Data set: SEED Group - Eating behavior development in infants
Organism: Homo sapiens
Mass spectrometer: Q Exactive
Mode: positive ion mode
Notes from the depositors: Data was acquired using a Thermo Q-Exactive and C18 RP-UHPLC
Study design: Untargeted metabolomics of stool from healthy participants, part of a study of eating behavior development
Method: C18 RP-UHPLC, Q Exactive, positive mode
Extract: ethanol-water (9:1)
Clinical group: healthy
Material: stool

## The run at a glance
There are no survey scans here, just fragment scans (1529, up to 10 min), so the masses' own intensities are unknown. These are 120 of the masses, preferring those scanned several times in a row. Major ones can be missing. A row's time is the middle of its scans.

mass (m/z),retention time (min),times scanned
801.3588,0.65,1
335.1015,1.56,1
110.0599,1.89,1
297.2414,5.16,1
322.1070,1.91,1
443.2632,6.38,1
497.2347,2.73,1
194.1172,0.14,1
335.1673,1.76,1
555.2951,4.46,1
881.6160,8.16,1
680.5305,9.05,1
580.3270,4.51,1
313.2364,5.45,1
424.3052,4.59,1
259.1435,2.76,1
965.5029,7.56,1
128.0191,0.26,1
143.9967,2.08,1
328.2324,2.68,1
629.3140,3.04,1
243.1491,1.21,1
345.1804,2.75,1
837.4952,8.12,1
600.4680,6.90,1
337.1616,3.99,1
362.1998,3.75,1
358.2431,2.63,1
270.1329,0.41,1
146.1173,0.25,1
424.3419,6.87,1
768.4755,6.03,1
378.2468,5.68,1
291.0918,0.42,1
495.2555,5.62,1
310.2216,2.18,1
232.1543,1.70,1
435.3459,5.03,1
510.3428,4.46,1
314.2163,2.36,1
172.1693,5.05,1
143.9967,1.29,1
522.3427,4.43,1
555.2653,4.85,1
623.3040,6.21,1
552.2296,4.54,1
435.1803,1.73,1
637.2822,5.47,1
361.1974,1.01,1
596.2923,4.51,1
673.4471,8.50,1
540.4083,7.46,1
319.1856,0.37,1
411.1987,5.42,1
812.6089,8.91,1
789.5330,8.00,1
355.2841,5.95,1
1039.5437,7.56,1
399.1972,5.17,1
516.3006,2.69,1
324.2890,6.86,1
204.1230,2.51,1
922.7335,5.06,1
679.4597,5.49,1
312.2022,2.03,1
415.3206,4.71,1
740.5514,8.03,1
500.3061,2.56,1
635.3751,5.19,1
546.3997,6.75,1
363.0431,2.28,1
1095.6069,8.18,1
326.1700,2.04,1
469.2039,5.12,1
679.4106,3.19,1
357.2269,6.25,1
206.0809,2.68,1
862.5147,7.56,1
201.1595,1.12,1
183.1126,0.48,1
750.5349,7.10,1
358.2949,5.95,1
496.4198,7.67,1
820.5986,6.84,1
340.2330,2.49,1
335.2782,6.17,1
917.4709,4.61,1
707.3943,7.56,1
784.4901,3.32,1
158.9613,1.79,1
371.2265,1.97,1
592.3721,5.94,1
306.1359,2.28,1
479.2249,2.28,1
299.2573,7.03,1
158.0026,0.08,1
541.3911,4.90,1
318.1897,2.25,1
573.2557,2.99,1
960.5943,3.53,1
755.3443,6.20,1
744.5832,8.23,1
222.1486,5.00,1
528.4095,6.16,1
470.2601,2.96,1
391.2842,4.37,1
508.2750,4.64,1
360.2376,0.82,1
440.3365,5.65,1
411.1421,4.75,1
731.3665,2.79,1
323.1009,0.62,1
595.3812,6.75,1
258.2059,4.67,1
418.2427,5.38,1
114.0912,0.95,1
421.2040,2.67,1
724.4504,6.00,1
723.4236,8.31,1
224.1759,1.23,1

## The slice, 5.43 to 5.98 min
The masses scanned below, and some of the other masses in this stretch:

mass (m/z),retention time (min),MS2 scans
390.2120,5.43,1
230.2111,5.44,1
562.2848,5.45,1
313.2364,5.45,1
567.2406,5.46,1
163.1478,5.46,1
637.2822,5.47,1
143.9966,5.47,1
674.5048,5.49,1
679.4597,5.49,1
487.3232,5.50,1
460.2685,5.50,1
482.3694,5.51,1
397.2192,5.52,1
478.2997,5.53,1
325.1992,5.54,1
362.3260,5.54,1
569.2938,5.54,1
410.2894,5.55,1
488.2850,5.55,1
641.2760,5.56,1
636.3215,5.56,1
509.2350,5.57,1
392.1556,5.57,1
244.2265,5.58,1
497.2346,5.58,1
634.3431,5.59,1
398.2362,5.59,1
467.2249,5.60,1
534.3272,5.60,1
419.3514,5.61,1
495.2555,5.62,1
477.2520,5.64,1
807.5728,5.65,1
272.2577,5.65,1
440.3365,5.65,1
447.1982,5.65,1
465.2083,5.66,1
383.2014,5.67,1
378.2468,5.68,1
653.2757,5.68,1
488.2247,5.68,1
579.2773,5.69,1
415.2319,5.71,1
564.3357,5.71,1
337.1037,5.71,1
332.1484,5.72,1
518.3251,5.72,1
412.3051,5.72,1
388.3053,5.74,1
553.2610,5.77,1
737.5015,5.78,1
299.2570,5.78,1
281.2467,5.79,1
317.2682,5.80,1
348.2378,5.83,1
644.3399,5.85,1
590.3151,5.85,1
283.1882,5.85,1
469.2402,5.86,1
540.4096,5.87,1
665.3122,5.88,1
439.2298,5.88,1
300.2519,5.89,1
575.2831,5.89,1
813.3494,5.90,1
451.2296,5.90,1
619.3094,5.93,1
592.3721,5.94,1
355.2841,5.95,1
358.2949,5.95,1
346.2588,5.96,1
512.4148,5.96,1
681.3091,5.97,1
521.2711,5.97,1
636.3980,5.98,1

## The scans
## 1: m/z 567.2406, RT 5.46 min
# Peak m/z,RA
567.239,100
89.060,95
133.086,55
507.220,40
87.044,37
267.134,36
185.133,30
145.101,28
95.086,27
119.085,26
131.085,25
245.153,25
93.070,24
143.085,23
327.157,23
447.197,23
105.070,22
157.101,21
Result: Tentative composition C26H40NaO12+. Confidence 0.59.
Peaks:
  567.239 = precursor
  507.220 = C24H36NaO10+ (C2H4O2 lost)
  447.197 = C22H32NaO8+ (C4H8O4 lost)
  327.157 = C18H24NaO4+
  267.134 = C16H20NaO2+
  245.153 = C16H21O2+
  185.133 = C14H17+
  157.101 = C12H13+
  145.101 = C11H13+
  143.085 = C11H11+
  131.085 = C10H11+
  119.085 = C9H11+
  105.070 = C8H9+
  95.086 = C7H11+
  93.070 = C7H9+
  89.060 = C4H9O2+
  87.044 = C4H7O2+

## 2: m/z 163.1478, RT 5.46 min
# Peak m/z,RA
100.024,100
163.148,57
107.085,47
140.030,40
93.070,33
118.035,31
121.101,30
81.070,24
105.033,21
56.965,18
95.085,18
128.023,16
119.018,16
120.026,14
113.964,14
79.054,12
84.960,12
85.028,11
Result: Composition C12H19+; not identified further. Much of the strong signal is not assigned to this ion.

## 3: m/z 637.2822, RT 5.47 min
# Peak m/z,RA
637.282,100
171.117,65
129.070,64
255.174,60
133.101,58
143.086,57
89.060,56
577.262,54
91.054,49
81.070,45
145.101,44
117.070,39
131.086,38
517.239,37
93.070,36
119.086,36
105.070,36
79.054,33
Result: Tentative composition C30H46NaO13+. Confidence 0.56.
Peaks:
  637.282 = precursor
  577.262 = C28H42NaO11+ (C2H4O2 lost)
  517.239 = C26H38NaO9+ (C4H8O4 lost)
  255.174 = C18H23O+
  171.117 = C13H15+
  145.101 = C11H13+
  143.086 = C11H11+
  131.086 = C10H11+
  129.070 = C10H9+
  119.086 = C9H11+
  117.070 = C9H9+
  105.070 = C8H9+
  93.070 = C7H9+
  91.054 = C7H7+
  89.060 = C4H9O2+
  81.070 = C6H9+
  79.054 = C6H7+

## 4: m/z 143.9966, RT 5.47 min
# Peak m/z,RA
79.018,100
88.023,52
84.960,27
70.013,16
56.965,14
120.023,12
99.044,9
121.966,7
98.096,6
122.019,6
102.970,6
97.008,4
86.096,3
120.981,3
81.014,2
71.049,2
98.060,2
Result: By mass alone: 79.018 C5H3O+. No confident formula. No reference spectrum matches.

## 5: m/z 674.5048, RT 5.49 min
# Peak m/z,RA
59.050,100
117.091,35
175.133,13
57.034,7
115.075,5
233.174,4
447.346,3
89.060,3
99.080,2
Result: [M+NH4]+ of C33H68O12: PPG (11), CC(O)COC(C)COC(C)COC(C)COC(C)COC(C)COC(C)COC(C)COC(C)COC(C)COC(C)CO. Confidence 0.94. Class: Organooxygen compounds.
Ranked candidates for C33H68O12 [M+NH4]+:
  PPG (11), CC(O)COC(C)COC(C)COC(C)COC(C)COC(C)COC(C)COC(C)COC(C)COC(C)COC(C)CO 94%
  something else 6%
Peaks:
  233.174 = C12H25O4+
  175.133 = C9H19O3+
  117.091 = C6H13O2+
  115.075 = C6H11O2+
  59.050 = C3H7O+
  57.034 = C3H5O+

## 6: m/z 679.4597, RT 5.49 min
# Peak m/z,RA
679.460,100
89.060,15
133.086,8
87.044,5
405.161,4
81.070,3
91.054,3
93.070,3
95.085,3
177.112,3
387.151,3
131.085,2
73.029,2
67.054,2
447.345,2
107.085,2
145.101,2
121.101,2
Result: Appears at about the same time as scan 5, and together they fit one molecule, C33H68O12, as [M+NH4]+ there and [M+Na]+ here. [M+Na]+ of C33H68O12, probably PPG (11), CC(O)COC(C)COC(C)COC(C)COC(C)COC(C)COC(C)COC(C)COC(C)COC(C)COC(C)CO. Confidence 0.77. Class: Organooxygen compounds. This ion alone may not settle the call.
Peaks:
  679.460 = precursor
  177.112 = C8H17O4+
  145.101 = C11H13+
  131.085 = C10H11+
  121.101 = C9H13+
  107.085 = C8H11+
  95.085 = C7H11+
  93.070 = C7H9+
  91.054 = C7H7+
  89.060 = C4H9O2+
  87.044 = C4H7O2+
  81.070 = C6H9+
  73.029 = C3H5O2+
  67.054 = C5H7+

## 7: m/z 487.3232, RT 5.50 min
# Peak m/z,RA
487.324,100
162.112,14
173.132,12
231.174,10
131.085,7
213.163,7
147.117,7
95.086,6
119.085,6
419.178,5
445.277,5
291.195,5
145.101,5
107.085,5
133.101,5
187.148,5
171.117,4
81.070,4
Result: C24H48NaO8+; most likely C24H48O8 as [M+Na]+. No structure assigned. This ion alone may not settle the call. Confidence 0.82.
Peaks:
  487.324 = precursor
  445.277 = C21H42NaO8+ (C3H6 lost)
  231.174 = C16H23O+
  213.163 = C16H21+
  187.148 = C14H19+
  173.132 = C13H17+
  171.117 = C13H15+
  147.117 = C11H15+
  145.101 = C11H13+
  131.085 = C10H11+
  119.085 = C9H11+
  107.085 = C8H11+
  95.086 = C7H11+
  81.070 = C6H9+

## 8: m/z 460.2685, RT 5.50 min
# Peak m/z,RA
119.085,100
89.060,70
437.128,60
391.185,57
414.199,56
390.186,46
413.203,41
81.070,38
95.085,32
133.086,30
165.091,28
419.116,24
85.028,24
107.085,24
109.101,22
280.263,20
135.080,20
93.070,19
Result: Tentative composition C25H35N5NaO2+. This scan alone may not settle the call. Confidence 0.77.
Peaks:
  165.091 = C10H13O2+
  135.080 = C9H11O+
  119.085 = C9H11+
  109.101 = C8H13+
  107.085 = C8H11+
  95.085 = C7H11+
  93.070 = C7H9+
  85.028 = C4H5O2+
  81.070 = C6H9+

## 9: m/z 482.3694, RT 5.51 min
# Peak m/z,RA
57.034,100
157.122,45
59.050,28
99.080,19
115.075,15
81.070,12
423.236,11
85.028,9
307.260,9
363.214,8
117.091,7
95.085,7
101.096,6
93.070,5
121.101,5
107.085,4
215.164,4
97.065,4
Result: Elutes with scan 7, and together they fit one molecule, C24H48O8, as [M+Na]+ there and [M+NH4]+ here. That would make the ion C24H52NO8+.
Ranked candidates for C24H48O8 [M+NH4]+:
  C=CCOCC(C)OCC(C)OCC(C)OCC(C)OCC(C)OCC(C)OCC(C)O (in silico) 10%
  1,5,9,13,17,21,25,29-octaoxacyclodotriacontane, C1COCCCOCCCOCCCOCCCOCCCOCCCOCCCOC1 8%
  something else 82%
Peaks:
  157.122 = C9H17O2+
  121.101 = C9H13+
  117.091 = C6H13O2+
  115.075 = C6H11O2+
  107.085 = C8H11+
  101.096 = C6H13O+
  99.080 = C6H11O+
  95.085 = C7H11+
  93.070 = C7H9+
  85.028 = C4H5O2+
  81.070 = C6H9+
  59.050 = C3H7O+
  57.034 = C3H5O+

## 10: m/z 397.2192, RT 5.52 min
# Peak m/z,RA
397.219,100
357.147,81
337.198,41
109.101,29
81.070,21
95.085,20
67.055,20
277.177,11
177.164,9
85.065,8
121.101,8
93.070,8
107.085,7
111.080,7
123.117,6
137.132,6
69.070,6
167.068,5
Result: C19H34NaO7+; most likely C19H34O7 as [M+Na]+. No structure assigned. Confidence 0.96.
Peaks:
  397.219 = precursor
  337.198 = C17H30NaO5+ (C2H4O2 lost)
  277.177 = C15H26NaO3+ (C4H8O4 lost)
  177.164 = C13H21+
  167.068 = C7H12NaO3+
  137.132 = C10H17+
  123.117 = C9H15+
  121.101 = C9H13+
  111.080 = C7H11O+
  109.101 = C8H13+
  107.085 = C8H11+
  95.085 = C7H11+
  93.070 = C7H9+
  85.065 = C5H9O+
  81.070 = C6H9+
  69.070 = C5H9+
  67.055 = C5H7+

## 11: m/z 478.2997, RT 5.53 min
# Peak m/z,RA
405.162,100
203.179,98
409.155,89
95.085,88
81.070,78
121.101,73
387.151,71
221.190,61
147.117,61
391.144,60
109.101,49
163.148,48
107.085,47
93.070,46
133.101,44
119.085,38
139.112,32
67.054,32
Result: By mass alone: 163.148 C12H19+, 147.117 C11H15+, 139.112 C9H15O+, 121.101 C9H13+, 119.085 C9H11+, 109.101 C8H13+, 107.085 C8H11+, 95.085 C7H11+, 93.070 C7H9+, 81.070 C6H9+, 67.054 C5H7+. No confident formula. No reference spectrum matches.

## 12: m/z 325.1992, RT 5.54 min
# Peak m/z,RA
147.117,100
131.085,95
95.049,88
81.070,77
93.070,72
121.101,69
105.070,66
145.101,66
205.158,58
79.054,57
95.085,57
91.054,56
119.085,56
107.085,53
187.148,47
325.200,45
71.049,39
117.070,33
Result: By mass alone: 147.117 C11H15+, 145.101 C11H13+, 131.085 C10H11+, 121.101 C9H13+, 119.085 C9H11+, 117.070 C9H9+, 107.085 C8H11+, 105.070 C8H9+, 95.085 C7H11+, 95.049 C6H7O+, 93.070 C7H9+, 91.054 C7H7+, 81.070 C6H9+, 79.054 C6H7+, 71.049 C4H7O+. Commonly read as 91.054 (benzyl or tropylium), though other structures fit. No confident formula. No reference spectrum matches.

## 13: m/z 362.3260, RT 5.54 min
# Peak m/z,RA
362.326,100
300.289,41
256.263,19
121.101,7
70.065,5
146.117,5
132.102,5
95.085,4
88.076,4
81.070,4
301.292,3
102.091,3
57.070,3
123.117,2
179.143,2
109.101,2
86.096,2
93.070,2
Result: Tentative composition C20H44NO4+. Confidence 0.90. Class: Organonitrogen compounds. This scan alone may not settle the call.
Peaks:
  362.326 = precursor
  300.289 = C18H38NO2+ (C2H6O2 lost)
  256.263 = C16H34NO+ (C4H10O3 lost)
  179.143 = C12H19O+
  146.117 = C7H16NO2+
  132.102 = C6H14NO2+
  123.117 = C9H15+
  121.101 = C9H13+
  109.101 = C8H13+
  102.091 = C5H12NO+
  95.085 = C7H11+
  93.070 = C7H9+
  88.076 = C4H10NO+
  86.096 = C5H12N+
  81.070 = C6H9+
  70.065 = C4H8N+
  57.070 = C4H9+

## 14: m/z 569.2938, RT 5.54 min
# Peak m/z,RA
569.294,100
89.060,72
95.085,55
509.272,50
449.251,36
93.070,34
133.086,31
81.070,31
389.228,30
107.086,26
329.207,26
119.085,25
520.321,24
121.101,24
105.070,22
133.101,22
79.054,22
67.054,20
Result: Losses from the precursor: C2H4O2 to 509.272. By mass alone: 121.101 C9H13+, 119.085 C9H11+, 107.086 C8H11+, 105.070 C8H9+, 95.085 C7H11+, 93.070 C7H9+, 89.060 C4H9O2+, 81.070 C6H9+, 79.054 C6H7+, 67.054 C5H7+. Commonly read as 89.060 (polyethylene glycol unit), though other structures fit. No confident formula. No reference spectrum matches.

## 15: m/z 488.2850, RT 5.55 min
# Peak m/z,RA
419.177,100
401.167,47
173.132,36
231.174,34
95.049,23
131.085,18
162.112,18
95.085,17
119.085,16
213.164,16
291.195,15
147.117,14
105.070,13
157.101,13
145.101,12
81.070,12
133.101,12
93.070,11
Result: C24H42NO9+; most likely C24H38O9 as [M+NH4]+. No structure assigned. Confidence 0.94.
Peaks:
  291.195 = C18H27O3+ (C6H15NO6 lost)
  231.174 = C16H23O+
  213.164 = C16H21+
  173.132 = C13H17+
  162.112 = C7H16NO3+
  157.101 = C12H13+
  147.117 = C11H15+
  145.101 = C11H13+
  131.085 = C10H11+
  119.085 = C9H11+
  105.070 = C8H9+
  95.085 = C7H11+
  95.049 = C6H7O+
  93.070 = C7H9+
  81.070 = C6H9+

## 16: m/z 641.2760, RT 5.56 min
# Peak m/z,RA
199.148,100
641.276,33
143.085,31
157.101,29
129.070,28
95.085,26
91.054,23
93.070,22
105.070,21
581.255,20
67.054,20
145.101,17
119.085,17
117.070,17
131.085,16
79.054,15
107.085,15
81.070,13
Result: Losses from the precursor: C2H4O2 to 581.255. Candidate ion formulas, none certain: C26H45N2O16+ 0.51. Assuming C26H45N2O16+: fragments: 581.255 C24H41N2O14+, 199.148 C15H19+, 157.101 C12H13+, 145.101 C11H13+, 143.085 C11H11+, 131.085 C10H11+, 129.070 C10H9+, 119.085 C9H11+, 117.070 C9H9+, 107.085 C8H11+, 105.070 C8H9+, 95.085 C7H11+, 93.070 C7H9+, 91.054 C7H7+, 81.070 C6H9+, 79.054 C6H7+, 67.054 C5H7+. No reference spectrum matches.

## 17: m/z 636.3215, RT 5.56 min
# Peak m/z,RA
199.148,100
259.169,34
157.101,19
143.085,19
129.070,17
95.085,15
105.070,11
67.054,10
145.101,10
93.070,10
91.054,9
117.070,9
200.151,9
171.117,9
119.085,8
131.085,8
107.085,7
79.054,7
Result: Candidate ion formulas, none certain: C29H50NO14+ 0.69. Top candidate: [M+NH4]+ of C29H46O14. Assuming C29H50NO14+: assigned product ions: 259.169 C17H23O2+, 199.148 C15H19+, 171.117 C13H15+, 157.101 C12H13+, 145.101 C11H13+, 143.085 C11H11+, 131.085 C10H11+, 129.070 C10H9+, 119.085 C9H11+, 117.070 C9H9+, 107.085 C8H11+, 105.070 C8H9+, 95.085 C7H11+, 93.070 C7H9+, 91.054 C7H7+, 79.054 C6H7+, 67.054 C5H7+. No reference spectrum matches.

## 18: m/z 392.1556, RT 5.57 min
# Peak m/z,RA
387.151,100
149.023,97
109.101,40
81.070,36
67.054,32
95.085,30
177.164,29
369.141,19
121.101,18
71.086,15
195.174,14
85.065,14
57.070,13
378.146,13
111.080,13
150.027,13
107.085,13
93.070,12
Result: By mass alone: 121.101 C9H13+, 111.080 C7H11O+, 109.101 C8H13+, 107.085 C8H11+, 95.085 C7H11+, 93.070 C7H9+, 85.065 C5H9O+, 81.070 C6H9+, 71.086 C5H11+, 67.054 C5H7+, 57.070 C4H9+. No confident formula. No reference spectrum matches.

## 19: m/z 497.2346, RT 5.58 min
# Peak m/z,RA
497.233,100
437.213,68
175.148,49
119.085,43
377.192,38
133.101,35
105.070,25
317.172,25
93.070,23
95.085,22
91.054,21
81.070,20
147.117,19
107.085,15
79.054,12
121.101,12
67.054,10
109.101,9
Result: Losses from the precursor: C2H4O2 to 437.213, C6H12O6 to 317.172. By mass alone: 147.117 C11H15+, 121.101 C9H13+, 119.085 C9H11+, 109.101 C8H13+, 107.085 C8H11+, 105.070 C8H9+, 95.085 C7H11+, 93.070 C7H9+, 91.054 C7H7+, 81.070 C6H9+, 79.054 C6H7+, 67.054 C5H7+. Commonly read as 91.054 (benzyl or tropylium), though other structures fit. Candidate ion formulas, none certain: C20H37N2O12+ 0.23; C23H38NaO10+ 0.10. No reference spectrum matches.

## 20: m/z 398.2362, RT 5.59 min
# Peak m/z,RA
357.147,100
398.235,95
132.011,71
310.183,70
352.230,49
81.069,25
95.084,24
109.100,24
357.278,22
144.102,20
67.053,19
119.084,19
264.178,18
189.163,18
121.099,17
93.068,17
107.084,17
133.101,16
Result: Composition C21H36NO4S+; not identified further. This scan alone may not settle the call.

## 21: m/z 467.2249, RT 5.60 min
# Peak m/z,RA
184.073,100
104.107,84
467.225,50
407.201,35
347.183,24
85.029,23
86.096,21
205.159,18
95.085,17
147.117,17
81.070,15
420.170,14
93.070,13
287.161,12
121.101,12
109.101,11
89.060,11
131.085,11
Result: Losses from the precursor: C6H12O6 to 287.161. By mass alone: 147.117 C11H15+, 131.085 C10H11+, 121.101 C9H13+, 109.101 C8H13+, 104.107 C5H14NO+, 95.085 C7H11+, 93.070 C7H9+, 89.060 C4H9O2+, 86.096 C5H12N+, 85.029 C4H5O2+, 81.070 C6H9+. Commonly read as 104.107 (choline), though other structures fit. No confident formula. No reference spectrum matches.

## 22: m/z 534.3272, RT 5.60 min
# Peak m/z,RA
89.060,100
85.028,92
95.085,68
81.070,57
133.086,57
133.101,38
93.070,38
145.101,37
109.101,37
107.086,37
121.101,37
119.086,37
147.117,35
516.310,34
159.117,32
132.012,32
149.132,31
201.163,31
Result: Candidate ion formulas, none certain: C26H48NO10+ 0.56. Assuming C26H48NO10+: peaks explained: 201.163 C15H21+, 159.117 C12H15+, 149.132 C11H17+, 147.117 C11H15+, 145.101 C11H13+, 121.101 C9H13+, 119.086 C9H11+, 109.101 C8H13+, 107.086 C8H11+, 95.085 C7H11+, 93.070 C7H9+, 89.060 C4H9O2+, 85.028 C4H5O2+, 81.070 C6H9+. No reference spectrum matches.

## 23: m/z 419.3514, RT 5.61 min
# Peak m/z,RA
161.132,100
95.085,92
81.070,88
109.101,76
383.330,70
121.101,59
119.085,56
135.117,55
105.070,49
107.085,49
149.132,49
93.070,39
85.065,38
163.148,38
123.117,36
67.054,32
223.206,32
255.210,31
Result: C27H47O3+; most likely C27H46O3 as [M+H]+. No structure assigned. Confidence 0.74.
Peaks:
  383.330 = C27H43O+ (2 H2O lost)
  223.206 = C15H27O+ (C12H20O2 lost)
  163.148 = C12H19+
  161.132 = C12H17+
  149.132 = C11H17+
  135.117 = C10H15+
  123.117 = C9H15+
  121.101 = C9H13+
  119.085 = C9H11+
  109.101 = C8H13+
  107.085 = C8H11+
  105.070 = C8H9+
  95.085 = C7H11+
  93.070 = C7H9+
  85.065 = C5H9O+
  81.070 = C6H9+
  67.054 = C5H7+

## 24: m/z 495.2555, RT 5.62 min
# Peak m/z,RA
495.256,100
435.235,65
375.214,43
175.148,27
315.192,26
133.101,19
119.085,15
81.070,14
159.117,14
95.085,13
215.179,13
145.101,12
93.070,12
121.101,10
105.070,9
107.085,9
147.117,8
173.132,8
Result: C24H40NaO9+; most likely C24H40O9 as [M+Na]+. No structure assigned. Confidence 0.78.
Peaks:
  495.256 = precursor
  435.235 = C22H36NaO7+ (C2H4O2 lost)
  375.214 = C20H32NaO5+ (C4H8O4 lost)
  315.192 = C18H28NaO3+ (C6H12O6 lost)
  215.179 = C16H23+
  175.148 = C13H19+
  173.132 = C13H17+
  159.117 = C12H15+
  147.117 = C11H15+
  145.101 = C11H13+
  121.101 = C9H13+
  119.085 = C9H11+
  107.085 = C8H11+
  105.070 = C8H9+
  95.085 = C7H11+
  93.070 = C7H9+
  81.070 = C6H9+

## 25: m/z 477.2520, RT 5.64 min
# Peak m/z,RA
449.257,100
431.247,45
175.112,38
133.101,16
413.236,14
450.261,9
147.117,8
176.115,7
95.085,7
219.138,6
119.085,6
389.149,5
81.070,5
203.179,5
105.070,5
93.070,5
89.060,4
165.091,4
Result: Losses from the precursor: CO to 449.257, CH2O2 to 431.247, CH2O2 + H2O to 413.236. By mass alone: 147.117 C11H15+, 119.085 C9H11+, 95.085 C7H11+, 81.070 C6H9+. Candidate ion formulas, none certain: C32H33N2O2+ 0.41; C24H37N4O4S+ 0.37; C25H38N2O5P+ 0.20. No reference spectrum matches.

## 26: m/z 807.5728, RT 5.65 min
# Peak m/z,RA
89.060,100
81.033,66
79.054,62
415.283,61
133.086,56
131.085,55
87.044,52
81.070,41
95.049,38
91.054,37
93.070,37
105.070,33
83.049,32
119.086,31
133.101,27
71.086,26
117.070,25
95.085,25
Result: Composition C48H80NaO8+; not identified further. This scan alone may not settle the call. Confidence 0.92.
Peaks:
  131.085 = C10H11+
  119.086 = C9H11+
  117.070 = C9H9+
  105.070 = C8H9+
  95.085 = C7H11+
  95.049 = C6H7O+
  93.070 = C7H9+
  91.054 = C7H7+
  87.044 = C4H7O2+
  83.049 = C5H7O+
  81.070 = C6H9+
  81.033 = C5H5O+
  79.054 = C6H7+
  71.086 = C5H11+

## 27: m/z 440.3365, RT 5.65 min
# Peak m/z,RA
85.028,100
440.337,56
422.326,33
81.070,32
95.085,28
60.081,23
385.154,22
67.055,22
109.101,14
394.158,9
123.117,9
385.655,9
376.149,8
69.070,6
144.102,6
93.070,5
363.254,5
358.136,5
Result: acylcarnitine; CAR 18:2;O; C25H45NO5; [M+H]+.
Peaks:
  440.337 = precursor
  422.326 = C25H44NO4+ (H2O lost)
  363.254 = C22H35O4+
  144.102 = C7H14NO2+
  123.117 = C9H15+
  109.101 = C8H13+
  95.085 = C7H11+
  93.070 = C7H9+
  85.028 = C4H5O2+
  81.070 = C6H9+
  69.070 = C5H9+
  67.055 = C5H7+
  60.081 = C3H10N+

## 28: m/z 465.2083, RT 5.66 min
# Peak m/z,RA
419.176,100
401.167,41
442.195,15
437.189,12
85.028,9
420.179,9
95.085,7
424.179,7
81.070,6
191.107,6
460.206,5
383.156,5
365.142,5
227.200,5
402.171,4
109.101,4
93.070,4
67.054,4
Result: By mass alone: 95.085 C7H11+, 85.028 C4H5O2+, 81.070 C6H9+. Candidate ion formulas, none certain: C19H33N2O11+ 0.13. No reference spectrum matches.

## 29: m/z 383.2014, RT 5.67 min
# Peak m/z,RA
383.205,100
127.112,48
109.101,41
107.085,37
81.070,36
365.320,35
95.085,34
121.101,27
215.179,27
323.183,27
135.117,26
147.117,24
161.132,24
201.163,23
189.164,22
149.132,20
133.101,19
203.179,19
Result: C18H32NaO7+; most likely C18H32O7 as [M+Na]+. No structure assigned. This scan alone may not settle the call. Confidence 0.82.
Peaks:
  383.205 = precursor
  323.183 = C16H28NaO5+ (C2H4O2 lost)
  215.179 = C16H23+
  203.179 = C15H23+
  201.163 = C15H21+
  189.164 = C14H21+
  161.132 = C12H17+
  149.132 = C11H17+
  147.117 = C11H15+
  135.117 = C10H15+
  127.112 = C8H15O+
  121.101 = C9H13+
  109.101 = C8H13+
  107.085 = C8H11+
  95.085 = C7H11+
  81.070 = C6H9+

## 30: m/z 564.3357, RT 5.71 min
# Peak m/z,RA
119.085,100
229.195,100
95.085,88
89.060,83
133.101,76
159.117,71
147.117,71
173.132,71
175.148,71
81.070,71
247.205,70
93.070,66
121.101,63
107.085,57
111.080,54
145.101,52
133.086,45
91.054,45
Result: Composition C25H51NNaO11+; not identified further. This ion alone may not settle the call. Confidence 0.92.
Peaks:
  247.205 = C17H27O+
  229.195 = C17H25+
  175.148 = C13H19+
  173.132 = C13H17+
  159.117 = C12H15+
  147.117 = C11H15+
  145.101 = C11H13+
  121.101 = C9H13+
  119.085 = C9H11+
  111.080 = C7H11O+
  107.085 = C8H11+
  95.085 = C7H11+
  93.070 = C7H9+
  91.054 = C7H7+
  89.060 = C4H9O2+
  81.070 = C6H9+

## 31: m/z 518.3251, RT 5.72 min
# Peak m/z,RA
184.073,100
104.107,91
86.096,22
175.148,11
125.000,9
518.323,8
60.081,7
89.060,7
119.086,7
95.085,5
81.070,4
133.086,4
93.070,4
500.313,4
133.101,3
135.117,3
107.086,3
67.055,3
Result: lysophosphatidylcholine; LPC 18:3; C26H48NO7P; [M+H]+.
Peaks:
  518.323 = precursor
  184.073 = C5H15NO4P+
  175.148 = C13H19+
  125.000 = C2H6O4P+
  119.086 = C9H11+
  104.107 = C5H14NO+
  95.085 = C7H11+
  86.096 = C5H12N+
  81.070 = C6H9+
  60.081 = C3H10N+

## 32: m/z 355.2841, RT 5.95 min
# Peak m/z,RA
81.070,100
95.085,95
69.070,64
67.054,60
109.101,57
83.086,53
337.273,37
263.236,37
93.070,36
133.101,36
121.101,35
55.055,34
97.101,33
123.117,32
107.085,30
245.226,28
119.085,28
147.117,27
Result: [M+H]+ of C21H38O4. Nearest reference: MG 18:2; the fit is partial.
Peaks:
  337.273 = C21H37O3+ (H2O lost)
  263.236 = C18H31O+ (C3H8O3 lost)
  245.226 = C18H29+
  147.117 = C11H15+
  123.117 = C9H15+
  121.101 = C9H13+
  119.085 = C9H11+
  109.101 = C8H13+
  107.085 = C8H11+
  97.101 = C7H13+
  95.085 = C7H11+
  93.070 = C7H9+
  83.086 = C6H11+
  81.070 = C6H9+

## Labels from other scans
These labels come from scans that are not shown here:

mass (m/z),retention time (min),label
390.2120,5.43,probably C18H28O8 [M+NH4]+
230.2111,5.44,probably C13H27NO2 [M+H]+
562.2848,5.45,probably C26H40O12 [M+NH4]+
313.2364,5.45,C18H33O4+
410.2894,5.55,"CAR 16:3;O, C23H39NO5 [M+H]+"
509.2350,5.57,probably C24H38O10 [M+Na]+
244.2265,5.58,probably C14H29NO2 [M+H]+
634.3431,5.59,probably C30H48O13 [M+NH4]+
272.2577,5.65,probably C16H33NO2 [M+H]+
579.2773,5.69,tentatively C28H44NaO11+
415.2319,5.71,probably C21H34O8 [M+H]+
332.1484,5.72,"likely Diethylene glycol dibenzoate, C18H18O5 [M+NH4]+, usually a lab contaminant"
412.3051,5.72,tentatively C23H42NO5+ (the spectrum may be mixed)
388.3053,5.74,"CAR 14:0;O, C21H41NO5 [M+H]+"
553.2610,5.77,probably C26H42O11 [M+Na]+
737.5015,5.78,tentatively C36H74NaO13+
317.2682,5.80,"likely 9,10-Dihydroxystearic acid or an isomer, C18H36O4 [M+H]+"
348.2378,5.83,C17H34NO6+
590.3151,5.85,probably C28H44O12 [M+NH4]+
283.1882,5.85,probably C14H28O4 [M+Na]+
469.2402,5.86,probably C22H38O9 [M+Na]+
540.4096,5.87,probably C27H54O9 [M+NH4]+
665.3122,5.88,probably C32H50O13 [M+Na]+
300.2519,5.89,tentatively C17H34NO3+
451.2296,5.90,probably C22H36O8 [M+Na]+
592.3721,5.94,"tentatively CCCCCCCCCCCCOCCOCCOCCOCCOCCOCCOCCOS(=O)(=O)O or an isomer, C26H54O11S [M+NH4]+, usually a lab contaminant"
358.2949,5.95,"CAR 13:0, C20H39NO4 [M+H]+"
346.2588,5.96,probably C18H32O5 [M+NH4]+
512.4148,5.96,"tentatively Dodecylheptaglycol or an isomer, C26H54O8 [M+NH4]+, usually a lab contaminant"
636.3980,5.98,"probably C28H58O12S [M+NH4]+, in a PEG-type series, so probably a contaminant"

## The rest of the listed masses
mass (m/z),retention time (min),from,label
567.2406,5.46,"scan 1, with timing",probably [M+Na]+ of the molecule that gives 562.2848 (C26H40O12)
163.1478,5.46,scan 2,probably C12H19+ (the spectrum may be mixed)
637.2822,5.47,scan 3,tentatively C30H46NaO13+
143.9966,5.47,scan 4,unknown
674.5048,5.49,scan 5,"PPG (11), C33H68O12 [M+NH4]+, usually a lab contaminant"
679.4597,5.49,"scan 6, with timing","probably [M+Na]+ of the molecule that gives 674.5048 (PPG (11)), usually a lab contaminant"
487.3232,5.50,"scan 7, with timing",probably [M+Na]+ of the molecule that gives 482.3694 (C24H48O8)
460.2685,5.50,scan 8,tentatively C25H35N5NaO2+
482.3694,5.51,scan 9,probably C24H48O8 [M+NH4]+
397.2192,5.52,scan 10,probably C19H34O7 [M+Na]+
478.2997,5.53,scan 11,unknown
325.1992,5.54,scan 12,unknown
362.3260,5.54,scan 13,tentatively C20H44NO4+
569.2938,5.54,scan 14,unknown
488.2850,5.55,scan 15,probably C24H38O9 [M+NH4]+
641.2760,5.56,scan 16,unknown
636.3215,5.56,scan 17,unknown
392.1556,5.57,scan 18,unknown
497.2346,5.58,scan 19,unknown
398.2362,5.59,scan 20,probably C21H36NO4S+
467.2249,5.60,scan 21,unknown
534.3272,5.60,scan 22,unknown
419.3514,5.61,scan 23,probably C27H46O3 [M+H]+
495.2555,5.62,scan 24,probably C24H40O9 [M+Na]+
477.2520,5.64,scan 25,unknown
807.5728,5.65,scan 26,probably C48H80NaO8+
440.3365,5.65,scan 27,"CAR 18:2;O, C25H45NO5 [M+H]+"
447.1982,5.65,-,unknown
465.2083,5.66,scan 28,unknown
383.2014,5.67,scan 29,probably C18H32O7 [M+Na]+
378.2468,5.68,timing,probably [M+NH4]+ of the molecule that gives 383.2014 (C18H32O7)
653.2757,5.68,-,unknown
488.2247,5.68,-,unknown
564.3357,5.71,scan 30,probably C25H51NNaO11+
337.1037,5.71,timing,"probably [M+Na]+ of the molecule that gives 332.1484 (likely Diethylene glycol dibenzoate), usually a lab contaminant"
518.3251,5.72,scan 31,"LPC 18:3, C26H48NO7P [M+H]+"
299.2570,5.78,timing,"probably [M+H-H2O]+ of the molecule that gives 317.2682 (likely 9,10-Dihydroxystearic acid or an isomer)"
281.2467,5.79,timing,"probably [M+H-2H2O]+ of the molecule that gives 317.2682 (likely 9,10-Dihydroxystearic acid or an isomer)"
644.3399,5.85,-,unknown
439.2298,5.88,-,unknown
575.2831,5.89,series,"likely a PEG-type polymer or detergent, one of a series with steps of C2H4O"
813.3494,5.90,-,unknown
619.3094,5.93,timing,"probably [M+2Na-H]+ of the molecule that gives 592.3721 (tentatively CCCCCCCCCCCCOCCOCCOCCOCCOCCOCCOCCOS(=O)(=O)O or an isomer), usually a lab contaminant"
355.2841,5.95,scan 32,"tentatively MG 18:2 or an isomer, C21H38O4 [M+H]+"
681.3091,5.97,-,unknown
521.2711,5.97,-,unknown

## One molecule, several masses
- At 5.45 min, 2 masses probably come from one molecule, C26H40O12: 562.2848 [M+NH4]+ and 567.2406 [M+Na]+.
- At 5.49 min, 2 masses probably come from one molecule, PPG (11) (C33H68O12), usually a lab contaminant: 674.5048 [M+NH4]+ and 679.4597 [M+Na]+.
- At 5.51 min, 2 masses probably come from one molecule, C24H48O8: 482.3694 [M+NH4]+ and 487.3232 [M+Na]+.
- At 5.67 min, 2 masses probably come from one molecule, C18H32O7: 383.2014 [M+Na]+ and 378.2468 [M+NH4]+.
- At 5.72 min, 2 masses probably come from one molecule, likely Diethylene glycol dibenzoate (C18H18O5), usually a lab contaminant: 332.1484 [M+NH4]+ and 337.1037 [M+Na]+.
- At 5.80 min, 3 masses probably come from one molecule, likely 9,10-Dihydroxystearic acid or an isomer (C18H36O4): 317.2682 [M+H]+, 299.2570 [M+H-H2O]+ and 281.2467 [M+H-2H2O]+.
- At 5.94 min, 2 masses probably come from one molecule, tentatively CCCCCCCCCCCCOCCOCCOCCOCCOCCOCCOCCOS(=O)(=O)O or an isomer (C26H54O11S), usually a lab contaminant: 592.3721 [M+NH4]+ and 619.3094 [M+2Na-H]+.